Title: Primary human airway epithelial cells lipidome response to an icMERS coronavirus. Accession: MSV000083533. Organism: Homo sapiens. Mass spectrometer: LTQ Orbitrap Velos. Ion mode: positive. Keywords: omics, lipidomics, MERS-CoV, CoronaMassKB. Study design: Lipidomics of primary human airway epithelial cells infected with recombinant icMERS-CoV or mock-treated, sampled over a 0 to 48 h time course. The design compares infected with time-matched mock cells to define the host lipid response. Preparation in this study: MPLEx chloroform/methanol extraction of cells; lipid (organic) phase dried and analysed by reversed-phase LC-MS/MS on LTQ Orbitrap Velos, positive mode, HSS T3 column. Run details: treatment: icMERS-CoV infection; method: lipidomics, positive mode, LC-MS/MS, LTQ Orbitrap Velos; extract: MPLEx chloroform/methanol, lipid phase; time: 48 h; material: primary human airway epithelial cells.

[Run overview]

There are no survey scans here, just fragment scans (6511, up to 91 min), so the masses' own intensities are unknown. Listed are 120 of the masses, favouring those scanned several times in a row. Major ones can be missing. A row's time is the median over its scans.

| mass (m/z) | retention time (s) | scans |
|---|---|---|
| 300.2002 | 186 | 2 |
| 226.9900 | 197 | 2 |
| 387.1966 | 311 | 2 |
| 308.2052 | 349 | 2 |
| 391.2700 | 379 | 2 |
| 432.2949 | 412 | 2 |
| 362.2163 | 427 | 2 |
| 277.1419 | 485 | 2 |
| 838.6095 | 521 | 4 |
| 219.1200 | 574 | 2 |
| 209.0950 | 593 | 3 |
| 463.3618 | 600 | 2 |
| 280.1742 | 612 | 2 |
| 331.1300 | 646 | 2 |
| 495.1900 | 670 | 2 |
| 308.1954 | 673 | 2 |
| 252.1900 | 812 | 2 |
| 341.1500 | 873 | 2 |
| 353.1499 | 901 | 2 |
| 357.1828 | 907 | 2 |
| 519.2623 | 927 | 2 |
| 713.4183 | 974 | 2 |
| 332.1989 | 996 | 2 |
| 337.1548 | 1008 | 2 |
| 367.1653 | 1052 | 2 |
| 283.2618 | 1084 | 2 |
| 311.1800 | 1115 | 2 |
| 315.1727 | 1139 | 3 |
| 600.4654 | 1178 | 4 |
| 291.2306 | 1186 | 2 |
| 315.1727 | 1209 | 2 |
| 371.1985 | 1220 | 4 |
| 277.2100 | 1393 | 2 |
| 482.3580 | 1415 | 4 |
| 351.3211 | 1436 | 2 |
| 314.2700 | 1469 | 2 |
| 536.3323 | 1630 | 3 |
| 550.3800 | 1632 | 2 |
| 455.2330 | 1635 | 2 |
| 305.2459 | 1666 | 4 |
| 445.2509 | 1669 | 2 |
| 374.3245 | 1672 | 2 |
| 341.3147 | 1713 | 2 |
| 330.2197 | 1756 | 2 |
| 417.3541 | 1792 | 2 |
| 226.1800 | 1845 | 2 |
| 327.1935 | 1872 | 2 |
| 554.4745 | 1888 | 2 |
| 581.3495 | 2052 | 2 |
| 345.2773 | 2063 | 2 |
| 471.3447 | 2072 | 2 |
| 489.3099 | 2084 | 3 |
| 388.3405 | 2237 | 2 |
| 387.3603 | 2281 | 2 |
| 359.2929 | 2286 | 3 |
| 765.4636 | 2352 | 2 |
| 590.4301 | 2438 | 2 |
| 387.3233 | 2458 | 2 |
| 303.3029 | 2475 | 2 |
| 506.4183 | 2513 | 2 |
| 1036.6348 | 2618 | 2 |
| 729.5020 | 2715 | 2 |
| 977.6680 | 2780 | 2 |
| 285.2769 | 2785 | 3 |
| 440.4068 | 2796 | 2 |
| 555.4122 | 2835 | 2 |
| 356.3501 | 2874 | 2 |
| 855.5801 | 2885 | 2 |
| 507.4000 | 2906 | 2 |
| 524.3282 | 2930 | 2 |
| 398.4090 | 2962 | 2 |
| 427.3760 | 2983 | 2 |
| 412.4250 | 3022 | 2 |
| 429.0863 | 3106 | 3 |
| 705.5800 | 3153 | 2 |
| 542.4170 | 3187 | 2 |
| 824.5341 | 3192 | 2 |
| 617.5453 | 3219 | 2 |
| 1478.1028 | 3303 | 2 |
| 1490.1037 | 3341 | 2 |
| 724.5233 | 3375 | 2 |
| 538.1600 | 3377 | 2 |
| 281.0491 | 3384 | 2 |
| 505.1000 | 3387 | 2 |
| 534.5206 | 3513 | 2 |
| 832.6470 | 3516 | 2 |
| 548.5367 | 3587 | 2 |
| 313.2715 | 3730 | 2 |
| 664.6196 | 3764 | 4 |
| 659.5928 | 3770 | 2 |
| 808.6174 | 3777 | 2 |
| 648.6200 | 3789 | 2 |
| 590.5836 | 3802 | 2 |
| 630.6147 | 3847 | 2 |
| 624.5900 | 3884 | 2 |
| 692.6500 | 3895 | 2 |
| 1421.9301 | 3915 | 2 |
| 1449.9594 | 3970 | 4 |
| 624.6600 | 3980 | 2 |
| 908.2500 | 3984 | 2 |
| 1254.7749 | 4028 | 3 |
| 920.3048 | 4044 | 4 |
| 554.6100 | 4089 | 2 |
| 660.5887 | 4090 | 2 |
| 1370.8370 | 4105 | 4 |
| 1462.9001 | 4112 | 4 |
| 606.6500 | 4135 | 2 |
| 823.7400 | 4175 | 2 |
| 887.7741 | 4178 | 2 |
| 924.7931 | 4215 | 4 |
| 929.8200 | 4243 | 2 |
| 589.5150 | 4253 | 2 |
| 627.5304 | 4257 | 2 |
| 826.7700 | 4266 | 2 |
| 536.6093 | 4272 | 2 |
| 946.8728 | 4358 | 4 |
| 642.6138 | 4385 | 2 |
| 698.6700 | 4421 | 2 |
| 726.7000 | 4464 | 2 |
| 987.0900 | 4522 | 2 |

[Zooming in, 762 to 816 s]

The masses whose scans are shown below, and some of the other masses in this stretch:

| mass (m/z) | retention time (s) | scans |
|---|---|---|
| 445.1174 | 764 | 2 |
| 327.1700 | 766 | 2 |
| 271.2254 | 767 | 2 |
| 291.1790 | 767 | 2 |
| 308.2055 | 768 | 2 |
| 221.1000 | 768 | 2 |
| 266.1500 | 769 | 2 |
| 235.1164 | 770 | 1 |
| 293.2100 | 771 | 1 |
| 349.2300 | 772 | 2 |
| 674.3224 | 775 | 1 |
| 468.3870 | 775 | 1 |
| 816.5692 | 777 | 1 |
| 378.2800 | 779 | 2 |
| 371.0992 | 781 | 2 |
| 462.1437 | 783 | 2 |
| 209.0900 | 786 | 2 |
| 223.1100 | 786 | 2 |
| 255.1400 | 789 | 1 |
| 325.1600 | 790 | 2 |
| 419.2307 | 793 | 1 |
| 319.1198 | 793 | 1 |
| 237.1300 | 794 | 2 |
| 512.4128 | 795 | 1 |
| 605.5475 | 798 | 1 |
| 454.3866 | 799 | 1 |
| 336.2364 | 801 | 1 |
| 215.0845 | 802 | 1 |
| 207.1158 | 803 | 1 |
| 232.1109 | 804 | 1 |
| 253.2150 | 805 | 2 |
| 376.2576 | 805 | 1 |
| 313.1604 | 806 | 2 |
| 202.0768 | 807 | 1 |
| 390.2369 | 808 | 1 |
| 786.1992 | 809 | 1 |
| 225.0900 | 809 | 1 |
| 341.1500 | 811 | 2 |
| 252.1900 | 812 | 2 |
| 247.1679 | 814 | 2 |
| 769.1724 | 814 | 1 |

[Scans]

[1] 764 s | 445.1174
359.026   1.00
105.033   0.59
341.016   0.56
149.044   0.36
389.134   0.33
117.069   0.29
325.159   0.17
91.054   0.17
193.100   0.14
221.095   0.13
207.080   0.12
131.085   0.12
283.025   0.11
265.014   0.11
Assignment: Fragments with one fitting formula: 131.085 C10H11+, 117.069 C9H9+, 91.054 C7H7+.

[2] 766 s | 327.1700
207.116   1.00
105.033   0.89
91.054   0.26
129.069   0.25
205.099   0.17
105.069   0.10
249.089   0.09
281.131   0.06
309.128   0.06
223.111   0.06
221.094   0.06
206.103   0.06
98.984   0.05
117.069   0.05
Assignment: Ion formula probably C19H23N2O3+. (p = 0.88).
Peaks:
  91.054 = C7H7+
  105.033 = C7H5O+
  105.069 = C8H9+
  117.069 = C9H9+
  129.069 = C10H9+
  205.099 = C16H13+
  207.116 = C16H15+
  221.094 = C16H13O+
  223.111 = C16H15O+
  249.089 = C17H13O2+

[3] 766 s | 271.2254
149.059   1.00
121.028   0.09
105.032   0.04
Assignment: Ion formula probably C16H31O3+. This ion alone may not settle the call.

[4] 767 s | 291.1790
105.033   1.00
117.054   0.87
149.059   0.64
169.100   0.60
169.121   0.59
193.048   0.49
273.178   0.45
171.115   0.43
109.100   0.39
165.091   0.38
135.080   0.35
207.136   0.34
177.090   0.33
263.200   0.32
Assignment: Tentative formulas, best first: C14H27O6+, score 0.28. Fragments with one fitting formula: 135.080 C9H11O+, 117.054 C5H9O3+, 109.100 C8H13+.

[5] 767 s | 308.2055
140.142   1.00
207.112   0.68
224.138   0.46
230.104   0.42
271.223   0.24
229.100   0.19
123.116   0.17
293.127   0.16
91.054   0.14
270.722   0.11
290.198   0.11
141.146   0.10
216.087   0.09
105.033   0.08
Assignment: Fragments with one fitting formula: 140.142 C9H18N+, 91.054 C7H7+.

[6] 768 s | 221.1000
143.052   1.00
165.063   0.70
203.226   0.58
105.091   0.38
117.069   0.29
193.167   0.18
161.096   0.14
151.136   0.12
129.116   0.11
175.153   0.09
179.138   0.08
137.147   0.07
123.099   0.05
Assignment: Mass differences fit C6H6 to 143.052. Fragments with one fitting formula: 117.069 C9H9+, 105.091 C5H13O2+.

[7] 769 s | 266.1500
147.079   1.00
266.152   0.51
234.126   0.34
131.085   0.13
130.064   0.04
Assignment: C18H20NO+; most likely C18H19NO as [M+H]+. No structure assigned. (p = 0.75).
Peaks:
  130.064 = C9H8N+
  131.085 = C10H11+
  147.079 = C10H11O+
  234.126 = C17H16N+ (CH4O lost)
  266.152 = precursor

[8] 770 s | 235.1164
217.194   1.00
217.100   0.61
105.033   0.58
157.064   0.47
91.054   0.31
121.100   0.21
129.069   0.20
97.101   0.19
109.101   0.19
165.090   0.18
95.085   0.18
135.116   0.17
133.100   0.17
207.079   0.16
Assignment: Fragments with one fitting formula: 109.101 C8H13+, 97.101 C7H13+, 95.085 C7H11+, 91.054 C7H7+.

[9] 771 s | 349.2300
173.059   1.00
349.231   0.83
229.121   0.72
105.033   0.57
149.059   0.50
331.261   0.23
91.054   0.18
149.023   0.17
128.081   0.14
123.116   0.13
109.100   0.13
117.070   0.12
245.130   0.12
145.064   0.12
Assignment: Fragments with one fitting formula: 123.116 C9H15+, 117.070 C9H9+, 109.100 C8H13+, 91.054 C7H7+.

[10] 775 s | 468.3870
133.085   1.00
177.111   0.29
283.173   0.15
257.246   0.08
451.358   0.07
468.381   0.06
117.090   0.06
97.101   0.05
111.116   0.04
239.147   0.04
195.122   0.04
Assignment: Tentatively Hexaethylene glycol monododecyl ether, CCCCCCCCCCCCOCCOCCOCCOCCOCCOCCO or a related isomer (C24H50O7, [M+NH4]+). (p = 0.52). Class: Organooxygen compounds.
Possible structures for C24H50O7 [M+NH4]+ (probability):
  Hexaethylene glycol monododecyl ether, CCCCCCCCCCCCOCCOCCOCCOCCOCCOCCO: 0.34
  none of these: 0.66
Peaks:
  97.101 = C7H13+
  111.116 = C8H15+
  117.090 = C6H13O2+
  195.122 = C8H19O5+
  239.147 = C10H23O6+
  257.246 = C16H33O2+
  283.173 = C12H27O7+
  451.358 = C24H51O7+ (NH3 lost)

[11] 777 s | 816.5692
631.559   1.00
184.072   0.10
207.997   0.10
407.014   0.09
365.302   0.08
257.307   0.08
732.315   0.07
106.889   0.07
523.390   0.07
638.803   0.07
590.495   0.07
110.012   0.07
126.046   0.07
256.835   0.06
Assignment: Level 3: PS 38:2 | C44H82NO10P | [M+H]+. Sum composition; the individual chains are not resolved.
Peaks:
  365.302 = C23H41O3+
  523.390 = C31H56O4P+
  590.495 = C33H68NO7+

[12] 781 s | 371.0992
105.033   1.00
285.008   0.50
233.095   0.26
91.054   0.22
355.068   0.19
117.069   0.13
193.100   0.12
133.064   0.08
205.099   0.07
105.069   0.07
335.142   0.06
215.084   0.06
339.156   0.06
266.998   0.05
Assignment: Fragments with one fitting formula: 117.069 C9H9+, 105.069 C8H9+, 91.054 C7H7+.

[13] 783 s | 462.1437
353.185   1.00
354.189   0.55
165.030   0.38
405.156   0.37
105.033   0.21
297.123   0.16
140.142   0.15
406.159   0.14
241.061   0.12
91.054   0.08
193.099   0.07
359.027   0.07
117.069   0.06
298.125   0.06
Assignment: Fragments with one fitting formula: 140.142 C9H18N+, 117.069 C9H9+, 91.054 C7H7+.

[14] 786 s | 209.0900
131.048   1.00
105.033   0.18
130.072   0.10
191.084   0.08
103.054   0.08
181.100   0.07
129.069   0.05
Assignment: Tentative formulas, best first: C10H13N2O3+, score 0.49. Fragments with one fitting formula: 103.054 C8H7+.

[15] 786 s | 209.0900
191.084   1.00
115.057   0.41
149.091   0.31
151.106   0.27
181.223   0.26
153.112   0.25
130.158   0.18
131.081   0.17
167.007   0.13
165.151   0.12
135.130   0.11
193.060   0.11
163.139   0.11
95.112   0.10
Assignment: No confident match or formula.

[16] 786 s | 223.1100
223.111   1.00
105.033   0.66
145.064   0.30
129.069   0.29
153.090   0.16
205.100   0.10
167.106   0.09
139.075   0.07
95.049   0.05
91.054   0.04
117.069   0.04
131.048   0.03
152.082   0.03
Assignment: C16H15O+; most likely C16H14O as [M+H]+. No structure assigned. (p = 0.86).
Peaks:
  91.054 = C7H7+
  95.049 = C6H7O+
  105.033 = C7H5O+
  117.069 = C9H9+
  129.069 = C10H9+ (C6H6O lost)
  131.048 = C9H7O+ (C7H8 lost)
  145.064 = C10H9O+ (C6H6 lost)
  205.100 = C16H13+ (H2O lost)
  223.111 = precursor

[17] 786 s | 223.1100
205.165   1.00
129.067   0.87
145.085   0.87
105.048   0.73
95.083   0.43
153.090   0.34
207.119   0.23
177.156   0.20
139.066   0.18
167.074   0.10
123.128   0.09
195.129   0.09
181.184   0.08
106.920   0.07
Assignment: Composition C16H15O+; not identified further. This scan alone may not settle the call. Some main peaks are unassigned, so the spectrum may be mixed.

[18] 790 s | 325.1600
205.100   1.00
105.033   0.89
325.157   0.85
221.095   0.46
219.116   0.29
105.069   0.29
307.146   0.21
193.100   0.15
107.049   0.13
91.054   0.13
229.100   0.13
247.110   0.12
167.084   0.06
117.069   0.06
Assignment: Tentative formulas, best first: C21H25OS+, score 0.70. Assuming C21H25OS+: assigned ions: 247.110 C18H15O+, 229.100 C18H13+, 221.095 C16H13O+, 219.116 C17H15+, 205.100 C16H13+, 193.100 C15H13+, 167.084 C13H11+, 117.069 C9H9+, 107.049 C7H7O+, 105.069 C8H9+, 105.033 C7H5O+, 91.054 C7H7+.

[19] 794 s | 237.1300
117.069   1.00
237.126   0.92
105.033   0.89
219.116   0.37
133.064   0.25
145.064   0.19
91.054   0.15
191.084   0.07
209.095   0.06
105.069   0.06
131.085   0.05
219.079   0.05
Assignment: Fragments with one fitting formula: 131.085 C10H11+, 117.069 C9H9+, 105.069 C8H9+, 91.054 C7H7+.

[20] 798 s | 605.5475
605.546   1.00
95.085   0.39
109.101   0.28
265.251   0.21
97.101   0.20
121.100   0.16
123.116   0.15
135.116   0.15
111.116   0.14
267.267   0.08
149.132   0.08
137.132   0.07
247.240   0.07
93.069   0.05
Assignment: C39H73O4+; most likely C39H74O5 as [M+H-H2O]+. No structure assigned. (p = 0.95).
Peaks:
  93.069 = C7H9+
  95.085 = C7H11+
  97.101 = C7H13+
  109.101 = C8H13+
  111.116 = C8H15+
  121.100 = C9H13+
  123.116 = C9H15+
  135.116 = C10H15+
  137.132 = C10H17+
  149.132 = C11H17+
  247.240 = C18H31+
  265.251 = C18H33O+
  267.267 = C18H35O+
  605.546 = precursor

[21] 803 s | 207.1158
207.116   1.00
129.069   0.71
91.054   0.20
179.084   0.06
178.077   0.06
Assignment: Composition C16H15+; not identified further. (p = 1.00).
Peaks:
  91.054 = C7H7+
  129.069 = C10H9+ (C6H6 lost)
  179.084 = C14H11+ (C2H4 lost)
  207.116 = precursor

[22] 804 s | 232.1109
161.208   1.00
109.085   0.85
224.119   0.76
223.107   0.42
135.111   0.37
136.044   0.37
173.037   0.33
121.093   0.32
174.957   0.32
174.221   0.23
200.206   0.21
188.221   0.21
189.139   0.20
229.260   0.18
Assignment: Mass differences fit C3H9N to 173.037.

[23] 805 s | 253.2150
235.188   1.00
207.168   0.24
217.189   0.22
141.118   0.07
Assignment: Composition C16H29O2+; not identified further. This scan alone may not settle the call. Some main peaks are unassigned, so the spectrum may be mixed.

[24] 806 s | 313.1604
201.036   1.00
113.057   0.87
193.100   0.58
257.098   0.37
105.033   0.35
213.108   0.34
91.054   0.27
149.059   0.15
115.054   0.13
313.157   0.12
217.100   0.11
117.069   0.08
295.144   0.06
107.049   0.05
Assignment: Mass differences fit C4H8 to 257.098. Fragments with one fitting formula: 117.069 C9H9+, 115.054 C9H7+, 91.054 C7H7+.

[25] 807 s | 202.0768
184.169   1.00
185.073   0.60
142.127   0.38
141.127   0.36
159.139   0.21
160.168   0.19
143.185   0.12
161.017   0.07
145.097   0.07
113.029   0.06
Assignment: Unassigned.

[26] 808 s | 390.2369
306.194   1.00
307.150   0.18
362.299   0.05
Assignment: Tentative formulas, best first: C21H32N3O4+, score 0.17.

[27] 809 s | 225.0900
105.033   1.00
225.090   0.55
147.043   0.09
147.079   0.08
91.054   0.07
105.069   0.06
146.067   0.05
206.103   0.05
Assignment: Tentatively Dibenzoylmethane, O=C(CC(=O)c1ccccc1)c1ccccc1 or a related isomer (C15H12O2, [M+H]+). (p = 0.54). Class: Linear 1,3-diarylpropanoids.
Possible structures for C15H12O2 [M+H]+ (probability):
  Dibenzoylmethane, O=C(CC(=O)c1ccccc1)c1ccccc1: 0.41
  none of these: 0.59
Peaks:
  91.054 = C7H7+
  105.033 = C7H5O+
  105.069 = C8H9+
  147.043 = C9H7O2+ (C6H6 lost)
  225.090 = precursor

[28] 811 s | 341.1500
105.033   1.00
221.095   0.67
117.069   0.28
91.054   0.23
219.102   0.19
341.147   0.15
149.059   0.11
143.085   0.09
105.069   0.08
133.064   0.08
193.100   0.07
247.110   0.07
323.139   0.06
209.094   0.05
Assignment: Ion formula probably C24H21O2+. (p = 0.86).
Peaks:
  91.054 = C7H7+
  105.033 = C7H5O+
  105.069 = C8H9+
  117.069 = C9H9+
  133.064 = C9H9O+
  143.085 = C11H11+
  149.059 = C9H9O2+
  193.100 = C15H13+
  209.094 = C15H13O+
  221.095 = C16H13O+
  247.110 = C18H15O+ (C6H6O lost)

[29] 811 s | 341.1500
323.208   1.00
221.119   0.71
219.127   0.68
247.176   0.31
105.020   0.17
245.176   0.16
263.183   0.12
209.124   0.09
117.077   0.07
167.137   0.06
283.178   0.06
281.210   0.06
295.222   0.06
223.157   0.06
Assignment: Ion formula probably C24H21O2+. This scan alone may not settle the call. Some main peaks are unassigned, so the spectrum may be mixed.

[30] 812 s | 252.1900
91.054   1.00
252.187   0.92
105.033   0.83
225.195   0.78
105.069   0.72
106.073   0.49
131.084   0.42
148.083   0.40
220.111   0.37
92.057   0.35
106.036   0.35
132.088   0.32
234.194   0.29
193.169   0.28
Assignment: Unknown.

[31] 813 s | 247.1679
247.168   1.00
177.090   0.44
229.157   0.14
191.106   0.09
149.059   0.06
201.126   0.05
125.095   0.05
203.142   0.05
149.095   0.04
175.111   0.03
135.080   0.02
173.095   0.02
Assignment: Composition C16H23O2+; not identified further. (p = 1.00).
Peaks:
  125.095 = C8H13O+
  135.080 = C9H11O+
  149.059 = C9H9O2+ (C7H14 lost)
  149.095 = C10H13O+ (C6H10O lost)
  173.095 = C12H13O+ (C4H10O lost)
  175.111 = C12H15O+ (C4H8O lost)
  177.090 = C11H13O2+ (C5H10 lost)
  191.106 = C12H15O2+ (C4H8 lost)
  201.126 = C14H17O+ (C2H6O lost)
  203.142 = C14H19O+ (C2H4O lost)
  229.157 = C16H21O+ (H2O lost)
  247.168 = precursor

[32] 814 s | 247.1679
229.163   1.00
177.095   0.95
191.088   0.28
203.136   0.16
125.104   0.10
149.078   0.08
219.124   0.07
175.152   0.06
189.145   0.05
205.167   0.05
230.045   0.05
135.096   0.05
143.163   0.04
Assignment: Composition C16H23O2+; not identified further. This scan alone may not settle the call. Some main peaks are unassigned, so the spectrum may be mixed.

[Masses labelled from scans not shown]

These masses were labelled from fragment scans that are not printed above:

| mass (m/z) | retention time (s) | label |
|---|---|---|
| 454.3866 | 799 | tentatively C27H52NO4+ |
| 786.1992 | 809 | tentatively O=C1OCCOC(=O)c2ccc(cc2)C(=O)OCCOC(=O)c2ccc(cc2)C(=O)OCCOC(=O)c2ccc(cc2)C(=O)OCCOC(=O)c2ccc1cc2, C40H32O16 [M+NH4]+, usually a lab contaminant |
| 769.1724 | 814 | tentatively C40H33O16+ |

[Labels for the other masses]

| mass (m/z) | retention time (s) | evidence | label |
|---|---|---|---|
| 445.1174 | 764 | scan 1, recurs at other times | not assigned (perhaps background, or a peak's tail) |
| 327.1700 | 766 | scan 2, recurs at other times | tentatively C19H23N2O3+ (perhaps background, or a peak's tail) |
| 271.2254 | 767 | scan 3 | tentatively C16H31O3+ |
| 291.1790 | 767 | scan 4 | not assigned |
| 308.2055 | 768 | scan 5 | not assigned |
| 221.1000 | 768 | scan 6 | not assigned |
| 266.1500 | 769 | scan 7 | probably C18H19NO [M+H]+ |
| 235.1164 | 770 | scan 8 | not assigned |
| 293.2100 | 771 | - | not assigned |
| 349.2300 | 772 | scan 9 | not assigned |
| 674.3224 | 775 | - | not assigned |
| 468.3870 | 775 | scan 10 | tentatively Hexaethylene glycol monododecyl ether or an isomer, C24H50O7 [M+NH4]+, usually a lab contaminant |
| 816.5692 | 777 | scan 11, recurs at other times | PS 38:2, C44H82NO10P [M+H]+ (perhaps background, or a peak's tail) |
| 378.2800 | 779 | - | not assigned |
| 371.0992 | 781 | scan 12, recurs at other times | not assigned (perhaps background, or a peak's tail) |
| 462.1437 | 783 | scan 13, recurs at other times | not assigned (perhaps background, or a peak's tail) |
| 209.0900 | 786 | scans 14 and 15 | not assigned |
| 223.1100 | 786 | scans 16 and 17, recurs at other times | probably C16H14O [M+H]+ (perhaps background, or a peak's tail) |
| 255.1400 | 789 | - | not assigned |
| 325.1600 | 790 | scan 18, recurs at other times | not assigned (perhaps background, or a peak's tail) |
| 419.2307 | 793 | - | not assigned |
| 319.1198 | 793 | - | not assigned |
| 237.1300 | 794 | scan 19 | not assigned |
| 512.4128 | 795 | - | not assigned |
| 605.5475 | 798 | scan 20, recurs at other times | probably C39H74O5 [M+H-H2O]+ (perhaps background, or a peak's tail) |
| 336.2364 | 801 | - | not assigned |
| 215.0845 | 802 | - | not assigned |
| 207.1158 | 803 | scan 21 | C16H15+ |
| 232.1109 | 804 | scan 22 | not assigned |
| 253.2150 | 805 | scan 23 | probably C16H29O2+ (the spectrum may be mixed) |
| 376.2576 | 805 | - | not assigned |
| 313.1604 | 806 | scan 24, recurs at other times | not assigned (perhaps background, or a peak's tail) |
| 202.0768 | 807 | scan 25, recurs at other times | not assigned (perhaps background, or a peak's tail) |
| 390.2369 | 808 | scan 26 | not assigned |
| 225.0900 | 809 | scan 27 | tentatively Dibenzoylmethane or an isomer, C15H12O2 [M+H]+ |
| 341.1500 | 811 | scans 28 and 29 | tentatively C24H21O2+ |
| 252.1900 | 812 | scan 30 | not assigned |
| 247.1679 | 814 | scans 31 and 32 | C16H23O2+ |